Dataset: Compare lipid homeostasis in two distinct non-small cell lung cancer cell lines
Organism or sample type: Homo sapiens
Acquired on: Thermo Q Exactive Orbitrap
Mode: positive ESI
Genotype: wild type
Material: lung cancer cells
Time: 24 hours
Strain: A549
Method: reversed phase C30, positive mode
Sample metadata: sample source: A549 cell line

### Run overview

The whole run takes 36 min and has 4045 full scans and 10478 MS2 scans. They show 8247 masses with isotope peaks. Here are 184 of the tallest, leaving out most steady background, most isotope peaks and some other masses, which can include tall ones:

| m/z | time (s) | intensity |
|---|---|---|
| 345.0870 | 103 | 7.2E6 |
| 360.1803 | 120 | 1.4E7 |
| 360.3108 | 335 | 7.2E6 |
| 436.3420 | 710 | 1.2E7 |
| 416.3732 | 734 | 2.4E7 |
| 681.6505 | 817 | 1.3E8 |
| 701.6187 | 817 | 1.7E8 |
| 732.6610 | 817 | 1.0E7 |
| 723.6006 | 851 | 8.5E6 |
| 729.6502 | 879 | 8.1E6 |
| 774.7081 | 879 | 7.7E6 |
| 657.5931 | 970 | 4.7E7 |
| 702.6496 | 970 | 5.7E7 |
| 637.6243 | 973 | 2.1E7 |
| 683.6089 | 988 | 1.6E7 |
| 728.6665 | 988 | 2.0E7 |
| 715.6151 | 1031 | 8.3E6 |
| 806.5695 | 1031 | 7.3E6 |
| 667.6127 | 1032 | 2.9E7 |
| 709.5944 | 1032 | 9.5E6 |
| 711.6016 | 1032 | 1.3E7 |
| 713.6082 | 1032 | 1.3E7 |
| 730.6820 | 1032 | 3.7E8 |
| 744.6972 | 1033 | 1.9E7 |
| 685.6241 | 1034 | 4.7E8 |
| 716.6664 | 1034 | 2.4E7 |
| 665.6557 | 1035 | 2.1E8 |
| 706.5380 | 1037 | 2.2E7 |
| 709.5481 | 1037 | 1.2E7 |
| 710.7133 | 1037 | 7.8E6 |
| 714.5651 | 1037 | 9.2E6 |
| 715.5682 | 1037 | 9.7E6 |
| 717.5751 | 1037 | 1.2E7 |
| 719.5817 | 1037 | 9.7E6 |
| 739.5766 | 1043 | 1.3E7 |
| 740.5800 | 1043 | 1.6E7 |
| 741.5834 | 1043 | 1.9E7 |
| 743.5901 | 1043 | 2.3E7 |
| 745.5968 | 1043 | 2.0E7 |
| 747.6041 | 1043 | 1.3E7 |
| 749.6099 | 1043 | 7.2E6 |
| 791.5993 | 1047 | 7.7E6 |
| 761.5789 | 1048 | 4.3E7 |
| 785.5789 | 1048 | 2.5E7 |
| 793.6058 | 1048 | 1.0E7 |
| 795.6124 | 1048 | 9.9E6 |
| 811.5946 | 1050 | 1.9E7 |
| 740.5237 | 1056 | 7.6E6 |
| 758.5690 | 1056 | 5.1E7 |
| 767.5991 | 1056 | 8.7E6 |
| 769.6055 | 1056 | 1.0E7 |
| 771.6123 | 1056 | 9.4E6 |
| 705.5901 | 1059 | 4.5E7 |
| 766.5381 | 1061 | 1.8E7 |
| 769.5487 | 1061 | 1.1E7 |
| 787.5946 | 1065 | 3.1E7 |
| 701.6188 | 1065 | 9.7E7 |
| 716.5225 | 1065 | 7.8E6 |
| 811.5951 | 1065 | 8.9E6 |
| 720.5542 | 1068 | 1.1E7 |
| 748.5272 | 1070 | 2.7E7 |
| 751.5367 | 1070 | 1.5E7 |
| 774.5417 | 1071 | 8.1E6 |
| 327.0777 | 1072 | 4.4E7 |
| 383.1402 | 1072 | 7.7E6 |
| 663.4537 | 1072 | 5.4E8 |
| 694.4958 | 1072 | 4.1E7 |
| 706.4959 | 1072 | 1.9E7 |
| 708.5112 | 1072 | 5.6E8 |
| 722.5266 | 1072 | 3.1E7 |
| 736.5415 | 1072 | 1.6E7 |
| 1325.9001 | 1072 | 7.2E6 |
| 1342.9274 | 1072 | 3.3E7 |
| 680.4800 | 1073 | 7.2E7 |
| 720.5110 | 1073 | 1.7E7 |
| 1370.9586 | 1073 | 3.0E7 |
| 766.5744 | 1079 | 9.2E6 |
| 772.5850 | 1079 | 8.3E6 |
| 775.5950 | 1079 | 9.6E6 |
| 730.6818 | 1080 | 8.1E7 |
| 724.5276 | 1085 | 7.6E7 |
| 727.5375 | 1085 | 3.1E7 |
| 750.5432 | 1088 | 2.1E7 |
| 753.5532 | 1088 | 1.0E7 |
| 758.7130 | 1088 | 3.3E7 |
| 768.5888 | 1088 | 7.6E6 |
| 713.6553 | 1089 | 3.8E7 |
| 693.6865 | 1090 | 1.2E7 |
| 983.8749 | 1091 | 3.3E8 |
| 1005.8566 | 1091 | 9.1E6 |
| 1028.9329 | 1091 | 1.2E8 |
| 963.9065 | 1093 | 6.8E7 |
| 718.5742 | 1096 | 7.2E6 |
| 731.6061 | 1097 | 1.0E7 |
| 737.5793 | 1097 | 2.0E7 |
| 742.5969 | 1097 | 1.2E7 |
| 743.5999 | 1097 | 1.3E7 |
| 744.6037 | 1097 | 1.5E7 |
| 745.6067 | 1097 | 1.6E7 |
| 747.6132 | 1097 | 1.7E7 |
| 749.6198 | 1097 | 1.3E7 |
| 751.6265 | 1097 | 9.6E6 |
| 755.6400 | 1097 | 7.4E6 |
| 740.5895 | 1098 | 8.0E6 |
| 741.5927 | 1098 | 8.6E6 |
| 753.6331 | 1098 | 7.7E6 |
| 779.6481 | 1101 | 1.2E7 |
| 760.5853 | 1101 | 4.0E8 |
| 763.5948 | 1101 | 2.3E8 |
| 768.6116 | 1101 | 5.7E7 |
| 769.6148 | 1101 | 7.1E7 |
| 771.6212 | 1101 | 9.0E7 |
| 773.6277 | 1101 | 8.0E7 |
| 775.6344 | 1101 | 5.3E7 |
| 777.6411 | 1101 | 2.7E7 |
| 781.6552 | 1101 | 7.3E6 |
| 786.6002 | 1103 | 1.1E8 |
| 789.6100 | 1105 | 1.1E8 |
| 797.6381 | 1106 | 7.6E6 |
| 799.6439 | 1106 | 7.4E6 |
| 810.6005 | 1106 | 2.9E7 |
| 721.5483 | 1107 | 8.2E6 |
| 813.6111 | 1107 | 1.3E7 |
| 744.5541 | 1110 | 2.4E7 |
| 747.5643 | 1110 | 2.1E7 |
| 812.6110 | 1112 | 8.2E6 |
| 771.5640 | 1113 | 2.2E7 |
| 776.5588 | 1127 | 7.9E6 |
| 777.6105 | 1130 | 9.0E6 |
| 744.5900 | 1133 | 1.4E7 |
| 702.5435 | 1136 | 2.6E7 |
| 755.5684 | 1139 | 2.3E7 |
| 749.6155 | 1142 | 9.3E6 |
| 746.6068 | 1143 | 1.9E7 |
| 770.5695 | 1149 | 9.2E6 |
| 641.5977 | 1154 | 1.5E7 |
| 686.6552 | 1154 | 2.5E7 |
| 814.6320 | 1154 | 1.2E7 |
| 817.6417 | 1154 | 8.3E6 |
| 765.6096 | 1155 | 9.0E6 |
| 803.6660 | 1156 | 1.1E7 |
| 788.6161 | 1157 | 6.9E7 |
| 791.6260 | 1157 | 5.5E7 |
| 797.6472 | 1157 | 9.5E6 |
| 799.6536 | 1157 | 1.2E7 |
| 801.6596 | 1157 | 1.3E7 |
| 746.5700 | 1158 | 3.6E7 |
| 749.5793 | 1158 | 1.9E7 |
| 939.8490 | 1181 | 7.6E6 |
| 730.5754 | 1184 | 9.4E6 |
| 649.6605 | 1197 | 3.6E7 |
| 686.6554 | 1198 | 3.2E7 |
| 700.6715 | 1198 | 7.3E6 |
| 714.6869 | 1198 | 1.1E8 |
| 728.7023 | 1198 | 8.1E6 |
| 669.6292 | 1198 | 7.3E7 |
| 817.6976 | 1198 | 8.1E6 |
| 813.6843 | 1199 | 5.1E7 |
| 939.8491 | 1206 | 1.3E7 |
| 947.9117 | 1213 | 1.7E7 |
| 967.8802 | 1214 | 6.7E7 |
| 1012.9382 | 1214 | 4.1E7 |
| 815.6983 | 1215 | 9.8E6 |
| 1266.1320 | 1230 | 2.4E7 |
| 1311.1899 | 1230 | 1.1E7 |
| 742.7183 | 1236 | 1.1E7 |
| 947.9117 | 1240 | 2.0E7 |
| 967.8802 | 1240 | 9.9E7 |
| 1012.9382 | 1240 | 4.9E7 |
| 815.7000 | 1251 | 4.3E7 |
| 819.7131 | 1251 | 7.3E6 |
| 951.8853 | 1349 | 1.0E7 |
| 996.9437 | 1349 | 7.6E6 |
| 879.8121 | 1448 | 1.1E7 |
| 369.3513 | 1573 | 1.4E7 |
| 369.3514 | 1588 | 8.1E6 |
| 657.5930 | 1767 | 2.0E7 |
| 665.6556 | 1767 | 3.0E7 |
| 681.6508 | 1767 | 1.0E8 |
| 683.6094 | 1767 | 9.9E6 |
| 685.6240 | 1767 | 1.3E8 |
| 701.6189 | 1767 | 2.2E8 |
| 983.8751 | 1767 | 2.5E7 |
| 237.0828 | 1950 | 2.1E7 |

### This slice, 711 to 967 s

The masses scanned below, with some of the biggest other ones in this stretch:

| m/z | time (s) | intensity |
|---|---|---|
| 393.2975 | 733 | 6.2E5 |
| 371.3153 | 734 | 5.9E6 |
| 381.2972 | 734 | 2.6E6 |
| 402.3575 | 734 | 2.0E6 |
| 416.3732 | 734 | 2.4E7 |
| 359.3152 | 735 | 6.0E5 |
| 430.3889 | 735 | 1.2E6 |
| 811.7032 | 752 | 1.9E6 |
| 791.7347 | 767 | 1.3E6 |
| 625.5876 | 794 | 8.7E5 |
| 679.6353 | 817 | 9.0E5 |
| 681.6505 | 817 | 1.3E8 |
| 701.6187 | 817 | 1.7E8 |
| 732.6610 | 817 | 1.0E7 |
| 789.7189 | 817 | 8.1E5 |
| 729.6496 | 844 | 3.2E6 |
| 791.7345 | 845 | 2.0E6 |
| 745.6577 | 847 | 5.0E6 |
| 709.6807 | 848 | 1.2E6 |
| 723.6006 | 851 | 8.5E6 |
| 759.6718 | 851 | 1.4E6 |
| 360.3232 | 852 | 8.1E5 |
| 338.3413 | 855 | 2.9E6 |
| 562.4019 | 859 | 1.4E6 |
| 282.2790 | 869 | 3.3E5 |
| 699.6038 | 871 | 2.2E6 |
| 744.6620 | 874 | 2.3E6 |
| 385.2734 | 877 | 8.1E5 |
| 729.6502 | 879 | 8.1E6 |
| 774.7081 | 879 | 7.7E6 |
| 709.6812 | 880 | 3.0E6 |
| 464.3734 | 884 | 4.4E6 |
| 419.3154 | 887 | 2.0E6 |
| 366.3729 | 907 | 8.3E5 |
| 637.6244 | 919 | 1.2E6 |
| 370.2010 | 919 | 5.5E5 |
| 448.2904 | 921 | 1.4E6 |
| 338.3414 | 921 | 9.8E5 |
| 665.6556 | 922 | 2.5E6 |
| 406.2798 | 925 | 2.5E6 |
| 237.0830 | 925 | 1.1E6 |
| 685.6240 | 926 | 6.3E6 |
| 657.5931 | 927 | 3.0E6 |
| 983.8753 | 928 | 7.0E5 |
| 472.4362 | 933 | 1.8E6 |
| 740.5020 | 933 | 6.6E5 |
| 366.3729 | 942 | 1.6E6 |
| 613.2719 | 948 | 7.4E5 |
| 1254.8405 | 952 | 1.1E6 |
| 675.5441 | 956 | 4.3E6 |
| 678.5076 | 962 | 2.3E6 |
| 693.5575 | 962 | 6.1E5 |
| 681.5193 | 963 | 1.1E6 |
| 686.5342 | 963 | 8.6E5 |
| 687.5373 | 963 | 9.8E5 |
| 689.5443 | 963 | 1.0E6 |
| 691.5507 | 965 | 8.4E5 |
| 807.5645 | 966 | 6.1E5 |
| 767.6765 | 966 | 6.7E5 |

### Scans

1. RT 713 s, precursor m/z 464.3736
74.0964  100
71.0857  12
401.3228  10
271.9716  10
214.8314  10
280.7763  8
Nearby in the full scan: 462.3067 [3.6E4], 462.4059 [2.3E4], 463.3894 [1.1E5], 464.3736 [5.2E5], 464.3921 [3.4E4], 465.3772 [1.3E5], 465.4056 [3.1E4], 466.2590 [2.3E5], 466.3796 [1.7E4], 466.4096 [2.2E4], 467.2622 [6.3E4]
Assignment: Tentative composition C28H50NO4+.
Annotated peaks:
- 71.0857: C5H11+
- 74.0964: C4H12N+

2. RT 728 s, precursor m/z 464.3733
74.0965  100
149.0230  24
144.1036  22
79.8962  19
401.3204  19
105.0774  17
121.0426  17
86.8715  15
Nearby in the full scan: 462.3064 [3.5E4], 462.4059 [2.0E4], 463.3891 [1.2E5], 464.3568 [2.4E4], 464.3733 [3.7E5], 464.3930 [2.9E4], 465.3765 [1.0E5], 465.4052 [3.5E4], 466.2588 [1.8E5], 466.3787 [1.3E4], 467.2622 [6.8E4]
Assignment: Tentative composition C28H50NO4+.
Annotated peaks:
- 149.0230: C8H5O3+

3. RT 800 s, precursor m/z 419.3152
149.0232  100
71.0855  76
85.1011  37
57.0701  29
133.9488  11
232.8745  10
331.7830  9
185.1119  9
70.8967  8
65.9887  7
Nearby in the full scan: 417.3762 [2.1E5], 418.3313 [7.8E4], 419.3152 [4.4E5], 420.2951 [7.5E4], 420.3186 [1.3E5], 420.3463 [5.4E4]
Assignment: Candidate ion formulas, none certain: C26H43O4+ 0.77. Assuming C26H43O4+: assigned ions: 149.0232 C8H5O3+, 85.1011 C6H13+, 71.0855 C5H11+, 57.0701 C4H9+. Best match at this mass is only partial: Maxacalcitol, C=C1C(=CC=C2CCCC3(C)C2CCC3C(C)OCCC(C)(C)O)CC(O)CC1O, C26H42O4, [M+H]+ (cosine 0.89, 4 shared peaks).

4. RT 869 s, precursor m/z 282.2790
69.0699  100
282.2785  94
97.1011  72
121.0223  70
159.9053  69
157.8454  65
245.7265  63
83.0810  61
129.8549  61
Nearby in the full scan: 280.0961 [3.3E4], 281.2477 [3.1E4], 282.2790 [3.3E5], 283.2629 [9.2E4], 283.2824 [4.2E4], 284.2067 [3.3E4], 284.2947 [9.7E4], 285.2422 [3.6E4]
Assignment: Tentative composition C18H36NO+. Some main peaks are unassigned, so the spectrum may be mixed.

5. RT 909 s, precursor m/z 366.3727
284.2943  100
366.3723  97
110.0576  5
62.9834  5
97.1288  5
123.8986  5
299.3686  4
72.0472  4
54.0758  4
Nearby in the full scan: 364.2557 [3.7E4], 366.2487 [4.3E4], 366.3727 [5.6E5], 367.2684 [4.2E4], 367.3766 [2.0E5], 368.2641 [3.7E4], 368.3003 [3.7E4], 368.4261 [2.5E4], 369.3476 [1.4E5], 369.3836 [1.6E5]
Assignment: Tentative composition C24H48NO+.
Annotated peaks:
- 284.2943: C18H38NO+ (C6H10 lost)
- 366.3723: C24H48NO+ precursor
Possible structures for C24H47NO [M+H]+ (probability):
- N-cyclohexyloctadecanamide, CCCCCCCCCCCCCCCCCC(=O)NC1CCCCC1 0.11
- something else 0.89

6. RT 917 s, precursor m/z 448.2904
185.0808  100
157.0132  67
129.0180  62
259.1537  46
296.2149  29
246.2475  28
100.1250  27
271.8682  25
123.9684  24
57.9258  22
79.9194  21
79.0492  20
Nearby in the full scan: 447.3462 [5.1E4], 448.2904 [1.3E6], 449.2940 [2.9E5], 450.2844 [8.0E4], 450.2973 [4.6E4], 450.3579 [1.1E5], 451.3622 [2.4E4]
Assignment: Tentative composition C22H42NO8+.
Annotated peaks:
- 129.0180: C5H5O4+
- 157.0132: C6H5O5+
- 185.0808: C9H13O4+
- 259.1537: C13H23O5+

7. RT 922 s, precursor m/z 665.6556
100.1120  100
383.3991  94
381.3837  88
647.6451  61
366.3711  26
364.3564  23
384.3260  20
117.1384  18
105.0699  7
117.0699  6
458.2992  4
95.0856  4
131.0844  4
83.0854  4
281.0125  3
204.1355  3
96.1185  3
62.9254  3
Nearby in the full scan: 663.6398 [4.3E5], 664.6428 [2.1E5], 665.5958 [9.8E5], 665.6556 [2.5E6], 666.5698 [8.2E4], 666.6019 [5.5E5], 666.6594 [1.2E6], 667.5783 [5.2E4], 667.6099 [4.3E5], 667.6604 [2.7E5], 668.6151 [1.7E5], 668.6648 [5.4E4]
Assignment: Likely formula C42H84N2O3 ([M+H]+, ion C42H85N2O3+).
Annotated peaks:
- 100.1120: C6H14N+
- 105.0699: C8H9+
- 117.0699: C9H9+
- 117.1384: C6H17N2+
- 364.3564: C24H46NO+
- 366.3711: C24H48NO+
- 381.3837: C24H49N2O+
- 383.3991: C24H51N2O+
- 647.6451: C42H83N2O2+ (H2O lost)
Possible structures for C42H84N2O3 [M+H]+ (probability):
- CCCCCCCCCCCCCCCCCC(=O)NCCCCCCNC(=O)CCCCCCCCCCC(O)CCCCCC (in silico) 0.18
- CCCCCCCCCCCCCCCCCC(=O)NCCCCCCNC(=O)CC(O)CCCCCCCCCCCCCCC (in silico) 0.03
- something else 0.79

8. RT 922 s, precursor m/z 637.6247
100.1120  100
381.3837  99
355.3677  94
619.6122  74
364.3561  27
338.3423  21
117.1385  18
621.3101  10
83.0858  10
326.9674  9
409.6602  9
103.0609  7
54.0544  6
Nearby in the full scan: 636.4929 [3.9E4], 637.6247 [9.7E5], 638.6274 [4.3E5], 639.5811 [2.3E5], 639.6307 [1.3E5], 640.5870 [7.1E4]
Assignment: Likely formula C40H80N2O3 ([M+H]+, ion C40H81N2O3+). Likely class: Fatty Acyls.
Annotated peaks:
- 83.0858: C6H11+
- 100.1120: C6H14N+
- 117.1385: C6H17N2+
- 338.3423: C22H44NO+
- 355.3677: C22H47N2O+
- 364.3561: C24H46NO+
- 381.3837: C24H49N2O+
- 619.6122: C40H79N2O2+ (H2O lost)

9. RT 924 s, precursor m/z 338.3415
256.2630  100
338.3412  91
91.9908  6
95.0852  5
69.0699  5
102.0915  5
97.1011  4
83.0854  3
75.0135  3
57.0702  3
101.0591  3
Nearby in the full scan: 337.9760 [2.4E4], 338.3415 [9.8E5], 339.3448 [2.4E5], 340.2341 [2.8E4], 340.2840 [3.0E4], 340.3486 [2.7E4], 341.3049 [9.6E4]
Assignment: Ion formula C22H44NO+; adduct and structure open.
Annotated peaks:
- 69.0699: C5H9+
- 95.0852: C7H11+
- 97.1011: C7H13+
- 102.0915: C5H12NO+
- 256.2630: C16H34NO+ (C6H10 lost)
- 338.3412: C22H44NO+ precursor

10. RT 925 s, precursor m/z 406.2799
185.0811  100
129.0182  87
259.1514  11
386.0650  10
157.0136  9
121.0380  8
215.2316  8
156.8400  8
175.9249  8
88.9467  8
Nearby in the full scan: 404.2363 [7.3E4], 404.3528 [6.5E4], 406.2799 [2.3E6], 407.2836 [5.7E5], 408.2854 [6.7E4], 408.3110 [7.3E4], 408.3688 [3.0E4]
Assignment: Likely formula C20H36O7 ([M+NH4]+, ion C20H40NO7+).
Annotated peaks:
- 129.0182: C5H5O4+
- 157.0136: C6H5O5+
- 185.0811: C9H13O4+
Possible structures for C20H36O7 [M+NH4]+ (probability):
- CCCCCCOC(=O)C(O)(CC(=O)OCCCC)CC(=O)OCCCC 0.28
- CCCCCCOC(=O)CC(O)(CC(=O)OCCCC)C(=O)OCCCC (in silico) 0.15
- tributyl 2-ethoxypropane-1,2,3-tricarboxylate, CCCCOC(=O)CC(CC(=O)OCCCC)(OCC)C(=O)OCCCC 0.04
- something else 0.53

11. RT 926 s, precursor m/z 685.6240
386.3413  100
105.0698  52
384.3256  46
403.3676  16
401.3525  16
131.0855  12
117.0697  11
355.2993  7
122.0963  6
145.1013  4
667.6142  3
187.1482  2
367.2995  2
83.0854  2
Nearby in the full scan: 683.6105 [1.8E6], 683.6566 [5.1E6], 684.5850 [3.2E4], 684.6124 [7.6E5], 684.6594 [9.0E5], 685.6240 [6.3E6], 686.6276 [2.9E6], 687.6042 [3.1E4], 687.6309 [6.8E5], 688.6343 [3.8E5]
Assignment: Tentative composition C44H81N2O3+.
Annotated peaks:
- 105.0698: C8H9+
- 117.0697: C9H9+
- 122.0963: C8H12N+
- 131.0855: C10H11+
- 145.1013: C11H13+
- 355.2993: C25H39O+
- 384.3256: C26H42NO+
- 386.3413: C26H44NO+
- 401.3525: C26H45N2O+
- 403.3676: C26H47N2O+
Possible structures for C44H80N2O3 [M+H]+ (probability):
- CCCCCCCCCCCCCCCCCC(=O)NCc1cccc(CNC(=O)CCCCCCCCCCC(O)CCCCCC)c1 0.15
- CCCCCCCCCCCCCCCCCC(=O)NCc1ccc(CNC(=O)CCCCCCCCCCC(O)CCCCCC)cc1 (in silico) 0.04
- something else 0.81

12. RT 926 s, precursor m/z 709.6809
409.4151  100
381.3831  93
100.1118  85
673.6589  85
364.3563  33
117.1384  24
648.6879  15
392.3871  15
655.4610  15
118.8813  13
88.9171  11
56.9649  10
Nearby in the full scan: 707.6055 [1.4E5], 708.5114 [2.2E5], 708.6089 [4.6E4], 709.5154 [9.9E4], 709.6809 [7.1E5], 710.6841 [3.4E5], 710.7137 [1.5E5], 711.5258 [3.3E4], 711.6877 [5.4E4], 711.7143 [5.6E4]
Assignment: Likely formula C44H88N2O4 ([M+H]+, ion C44H89N2O4+). Likely class: Fatty Acyls.
Annotated peaks:
- 100.1118: C6H14N+
- 117.1384: C6H17N2+
- 364.3563: C24H46NO+
- 381.3831: C24H49N2O+
- 392.3871: C26H50NO+
- 409.4151: C26H53N2O+
- 673.6589: C44H85N2O2+ (2 H2O lost)

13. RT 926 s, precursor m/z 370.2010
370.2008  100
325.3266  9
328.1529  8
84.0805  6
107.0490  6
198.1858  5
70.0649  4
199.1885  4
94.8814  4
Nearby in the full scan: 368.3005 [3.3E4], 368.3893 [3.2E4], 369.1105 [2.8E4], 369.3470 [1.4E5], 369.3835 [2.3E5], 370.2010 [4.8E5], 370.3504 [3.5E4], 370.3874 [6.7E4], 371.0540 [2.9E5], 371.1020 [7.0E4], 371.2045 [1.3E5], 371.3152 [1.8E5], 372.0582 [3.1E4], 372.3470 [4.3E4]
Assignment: Ion formula C22H28NO4+; adduct and structure open. This scan alone may not settle the call.
Annotated peaks:
- 70.0649: C4H8N+
- 84.0805: C5H10N+
- 107.0490: C7H7O+
- 328.1529: C19H22NO4+ (C3H6 lost)
- 370.2008: C22H28NO4+ precursor

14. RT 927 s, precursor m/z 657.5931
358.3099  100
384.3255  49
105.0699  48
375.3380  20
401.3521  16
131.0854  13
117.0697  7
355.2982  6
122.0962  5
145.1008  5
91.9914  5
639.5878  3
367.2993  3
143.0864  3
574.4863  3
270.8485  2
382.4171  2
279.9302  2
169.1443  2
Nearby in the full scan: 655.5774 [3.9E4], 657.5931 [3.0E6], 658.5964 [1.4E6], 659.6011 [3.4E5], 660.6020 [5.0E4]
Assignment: Tentative composition C42H77N2O3+.
Annotated peaks:
- 105.0699: C8H9+
- 117.0697: C9H9+
- 122.0962: C8H12N+
- 131.0854: C10H11+
- 145.1008: C11H13+
- 355.2982: C25H39O+
- 358.3099: C24H40NO+
- 375.3380: C24H43N2O+
- 384.3255: C26H42NO+
- 401.3521: C26H45N2O+

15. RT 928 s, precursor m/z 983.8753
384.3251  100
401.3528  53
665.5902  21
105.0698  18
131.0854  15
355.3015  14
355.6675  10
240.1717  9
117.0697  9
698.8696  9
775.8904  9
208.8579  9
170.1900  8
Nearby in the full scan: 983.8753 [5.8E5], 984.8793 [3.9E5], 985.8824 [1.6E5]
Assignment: Fragments with one fitting formula: 170.1900 C11H24N+, 131.0854 C10H11+, 117.0697 C9H9+, 105.0698 C8H9+.

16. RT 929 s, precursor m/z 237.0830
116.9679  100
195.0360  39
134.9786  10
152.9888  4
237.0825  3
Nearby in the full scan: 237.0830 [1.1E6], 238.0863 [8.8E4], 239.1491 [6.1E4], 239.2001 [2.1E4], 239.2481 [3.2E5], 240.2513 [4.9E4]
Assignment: Reads as inorganic or metal-containing ion.

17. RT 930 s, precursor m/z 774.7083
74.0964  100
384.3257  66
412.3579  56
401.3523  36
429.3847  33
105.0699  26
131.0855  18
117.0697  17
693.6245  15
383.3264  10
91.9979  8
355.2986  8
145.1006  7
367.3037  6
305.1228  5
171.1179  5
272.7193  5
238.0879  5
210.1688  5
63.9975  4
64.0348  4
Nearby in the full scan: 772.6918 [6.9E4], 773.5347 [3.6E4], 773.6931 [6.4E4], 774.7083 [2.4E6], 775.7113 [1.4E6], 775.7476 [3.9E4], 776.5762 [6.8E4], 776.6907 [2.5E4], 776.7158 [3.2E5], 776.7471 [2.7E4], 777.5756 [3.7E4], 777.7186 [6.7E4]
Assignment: Fragments with one fitting formula: 145.1006 C11H13+, 131.0855 C10H11+, 117.0697 C9H9+, 105.0699 C8H9+, 74.0964 C4H12N+.

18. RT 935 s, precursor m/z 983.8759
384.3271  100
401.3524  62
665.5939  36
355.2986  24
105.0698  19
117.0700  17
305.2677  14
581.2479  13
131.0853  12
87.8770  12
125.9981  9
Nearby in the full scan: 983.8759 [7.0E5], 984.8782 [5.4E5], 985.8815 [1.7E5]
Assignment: Fragments with one fitting formula: 131.0853 C10H11+, 117.0700 C9H9+, 105.0698 C8H9+.

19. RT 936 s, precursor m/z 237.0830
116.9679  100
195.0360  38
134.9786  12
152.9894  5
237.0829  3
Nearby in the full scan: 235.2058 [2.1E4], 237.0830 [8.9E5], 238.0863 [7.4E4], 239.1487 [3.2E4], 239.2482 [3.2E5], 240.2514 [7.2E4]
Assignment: Reads as inorganic or metal-containing ion.

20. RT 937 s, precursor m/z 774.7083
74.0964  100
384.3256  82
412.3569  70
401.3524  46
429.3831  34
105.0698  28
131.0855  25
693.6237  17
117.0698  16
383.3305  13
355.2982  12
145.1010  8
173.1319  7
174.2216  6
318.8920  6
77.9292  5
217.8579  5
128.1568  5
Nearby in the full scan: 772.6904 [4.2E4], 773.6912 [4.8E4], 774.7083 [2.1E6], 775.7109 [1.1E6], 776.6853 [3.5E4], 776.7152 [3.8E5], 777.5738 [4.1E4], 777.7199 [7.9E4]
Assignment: Fragments with one fitting formula: 173.1319 C13H17+, 145.1010 C11H13+, 131.0855 C10H11+, 117.0698 C9H9+, 105.0698 C8H9+, 74.0964 C4H12N+.

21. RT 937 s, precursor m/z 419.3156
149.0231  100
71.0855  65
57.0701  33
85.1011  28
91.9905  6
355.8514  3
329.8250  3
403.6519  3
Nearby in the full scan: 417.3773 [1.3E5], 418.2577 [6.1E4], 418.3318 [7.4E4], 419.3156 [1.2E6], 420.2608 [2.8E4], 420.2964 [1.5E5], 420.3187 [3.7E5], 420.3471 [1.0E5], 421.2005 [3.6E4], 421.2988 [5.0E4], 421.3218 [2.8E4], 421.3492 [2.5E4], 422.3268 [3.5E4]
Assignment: Candidate ion formulas, none certain: C26H43O4+ 0.88. The first would be C26H42O4 as [M+H]+. Assuming C26H43O4+: fragments: 149.0231 C8H5O3+, 85.1011 C6H13+, 71.0855 C5H11+, 57.0701 C4H9+. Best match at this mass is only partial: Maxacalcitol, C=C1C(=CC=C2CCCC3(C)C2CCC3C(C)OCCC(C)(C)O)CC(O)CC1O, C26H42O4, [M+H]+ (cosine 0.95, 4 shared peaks).

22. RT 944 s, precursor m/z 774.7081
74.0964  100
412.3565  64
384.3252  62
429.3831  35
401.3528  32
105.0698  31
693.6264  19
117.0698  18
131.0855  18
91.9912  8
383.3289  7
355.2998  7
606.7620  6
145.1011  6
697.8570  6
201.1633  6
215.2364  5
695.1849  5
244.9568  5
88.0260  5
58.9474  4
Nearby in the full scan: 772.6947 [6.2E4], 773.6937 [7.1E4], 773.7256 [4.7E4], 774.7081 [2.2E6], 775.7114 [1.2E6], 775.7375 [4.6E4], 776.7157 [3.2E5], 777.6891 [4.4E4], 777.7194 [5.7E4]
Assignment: Fragments with one fitting formula: 145.1011 C11H13+, 131.0855 C10H11+, 117.0698 C9H9+, 105.0698 C8H9+, 74.0964 C4H12N+.

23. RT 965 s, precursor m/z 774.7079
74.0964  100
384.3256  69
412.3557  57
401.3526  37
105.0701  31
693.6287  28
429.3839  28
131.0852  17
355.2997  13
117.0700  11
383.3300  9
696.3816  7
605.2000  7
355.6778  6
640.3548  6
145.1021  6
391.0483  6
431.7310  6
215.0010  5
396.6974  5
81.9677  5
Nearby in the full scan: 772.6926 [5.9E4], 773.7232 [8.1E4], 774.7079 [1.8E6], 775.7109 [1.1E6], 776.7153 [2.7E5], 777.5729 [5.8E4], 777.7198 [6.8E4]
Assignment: Fragments with one fitting formula: 131.0852 C10H11+, 117.0700 C9H9+, 105.0701 C8H9+, 74.0964 C4H12N+.

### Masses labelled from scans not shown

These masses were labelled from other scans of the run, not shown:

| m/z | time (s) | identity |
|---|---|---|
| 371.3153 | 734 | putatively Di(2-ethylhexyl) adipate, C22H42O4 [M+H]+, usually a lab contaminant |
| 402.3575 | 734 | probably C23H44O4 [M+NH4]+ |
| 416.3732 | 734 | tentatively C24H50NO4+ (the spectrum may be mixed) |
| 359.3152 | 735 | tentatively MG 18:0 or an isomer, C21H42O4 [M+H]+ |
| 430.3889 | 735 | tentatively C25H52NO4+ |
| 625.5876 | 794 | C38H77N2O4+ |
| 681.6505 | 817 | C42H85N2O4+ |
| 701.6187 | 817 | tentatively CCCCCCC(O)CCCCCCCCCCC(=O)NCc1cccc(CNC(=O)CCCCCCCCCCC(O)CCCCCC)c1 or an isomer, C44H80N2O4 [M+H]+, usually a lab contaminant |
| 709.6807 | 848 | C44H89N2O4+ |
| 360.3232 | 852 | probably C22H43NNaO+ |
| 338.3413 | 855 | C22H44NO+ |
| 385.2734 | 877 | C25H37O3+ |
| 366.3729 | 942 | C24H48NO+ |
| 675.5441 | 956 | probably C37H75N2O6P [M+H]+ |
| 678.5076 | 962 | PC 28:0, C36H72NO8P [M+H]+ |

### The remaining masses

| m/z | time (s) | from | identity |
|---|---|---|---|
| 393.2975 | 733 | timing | probably [M+Na]+ of the molecule that gives 371.3153 (putatively Di(2-ethylhexyl) adipate), usually a lab contaminant |
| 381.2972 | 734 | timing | probably [M+Na]+ of the molecule that gives 359.3152 (tentatively MG 18:0 or an isomer) |
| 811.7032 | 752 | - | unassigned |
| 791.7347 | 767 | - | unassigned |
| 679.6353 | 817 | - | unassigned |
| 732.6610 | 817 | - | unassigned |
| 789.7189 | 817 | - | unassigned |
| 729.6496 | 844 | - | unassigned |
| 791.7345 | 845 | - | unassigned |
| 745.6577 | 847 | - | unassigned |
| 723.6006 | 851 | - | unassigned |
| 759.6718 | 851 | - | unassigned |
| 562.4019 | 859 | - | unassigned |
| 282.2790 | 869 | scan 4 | tentatively C18H36NO+ (the spectrum may be mixed) |
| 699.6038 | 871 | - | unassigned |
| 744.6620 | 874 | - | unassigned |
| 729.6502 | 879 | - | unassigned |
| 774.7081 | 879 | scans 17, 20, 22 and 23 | unassigned |
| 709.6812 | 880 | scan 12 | probably C44H88N2O4 [M+H]+ |
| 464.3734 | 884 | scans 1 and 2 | tentatively C28H50NO4+ |
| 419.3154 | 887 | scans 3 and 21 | unassigned |
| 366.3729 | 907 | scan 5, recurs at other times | tentatively C24H48NO+ (perhaps background, or a peak's tail) |
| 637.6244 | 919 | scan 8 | probably C40H80N2O3 [M+H]+ |
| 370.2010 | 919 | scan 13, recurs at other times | probably C22H28NO4+ (perhaps background, or a peak's tail) |
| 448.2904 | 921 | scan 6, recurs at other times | tentatively C22H42NO8+ (perhaps background, or a peak's tail) |
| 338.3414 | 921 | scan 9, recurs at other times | C22H44NO+ (perhaps background, or a peak's tail) |
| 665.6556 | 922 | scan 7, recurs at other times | probably C42H84N2O3 [M+H]+ (perhaps background, or a peak's tail) |
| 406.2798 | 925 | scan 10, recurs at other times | probably C20H36O7 [M+NH4]+ (perhaps background, or a peak's tail) |
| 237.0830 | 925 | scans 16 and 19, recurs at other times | probably an inorganic or metal-containing ion (perhaps background, or a peak's tail) |
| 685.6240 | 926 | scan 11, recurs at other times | tentatively C44H81N2O3+ (perhaps background, or a peak's tail) |
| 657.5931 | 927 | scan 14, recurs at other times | tentatively C42H77N2O3+ (perhaps background, or a peak's tail) |
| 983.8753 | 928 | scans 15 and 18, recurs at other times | unassigned (perhaps background, or a peak's tail) |
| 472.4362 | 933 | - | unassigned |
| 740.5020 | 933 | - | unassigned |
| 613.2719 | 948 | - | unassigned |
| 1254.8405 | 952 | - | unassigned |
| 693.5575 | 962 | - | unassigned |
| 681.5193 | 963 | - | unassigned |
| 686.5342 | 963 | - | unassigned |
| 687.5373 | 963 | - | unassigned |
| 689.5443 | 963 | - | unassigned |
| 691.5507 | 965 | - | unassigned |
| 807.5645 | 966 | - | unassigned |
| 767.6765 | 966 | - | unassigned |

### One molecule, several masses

- At 734 s, 2 masses probably come from one molecule, putatively Di(2-ethylhexyl) adipate (C22H42O4), usually a lab contaminant: 371.3153 [M+H]+ and 393.2975 [M+Na]+.
- At 735 s, 2 masses probably come from one molecule, tentatively MG 18:0 or an isomer (C21H42O4): 359.3152 [M+H]+ and 381.2972 [M+Na]+.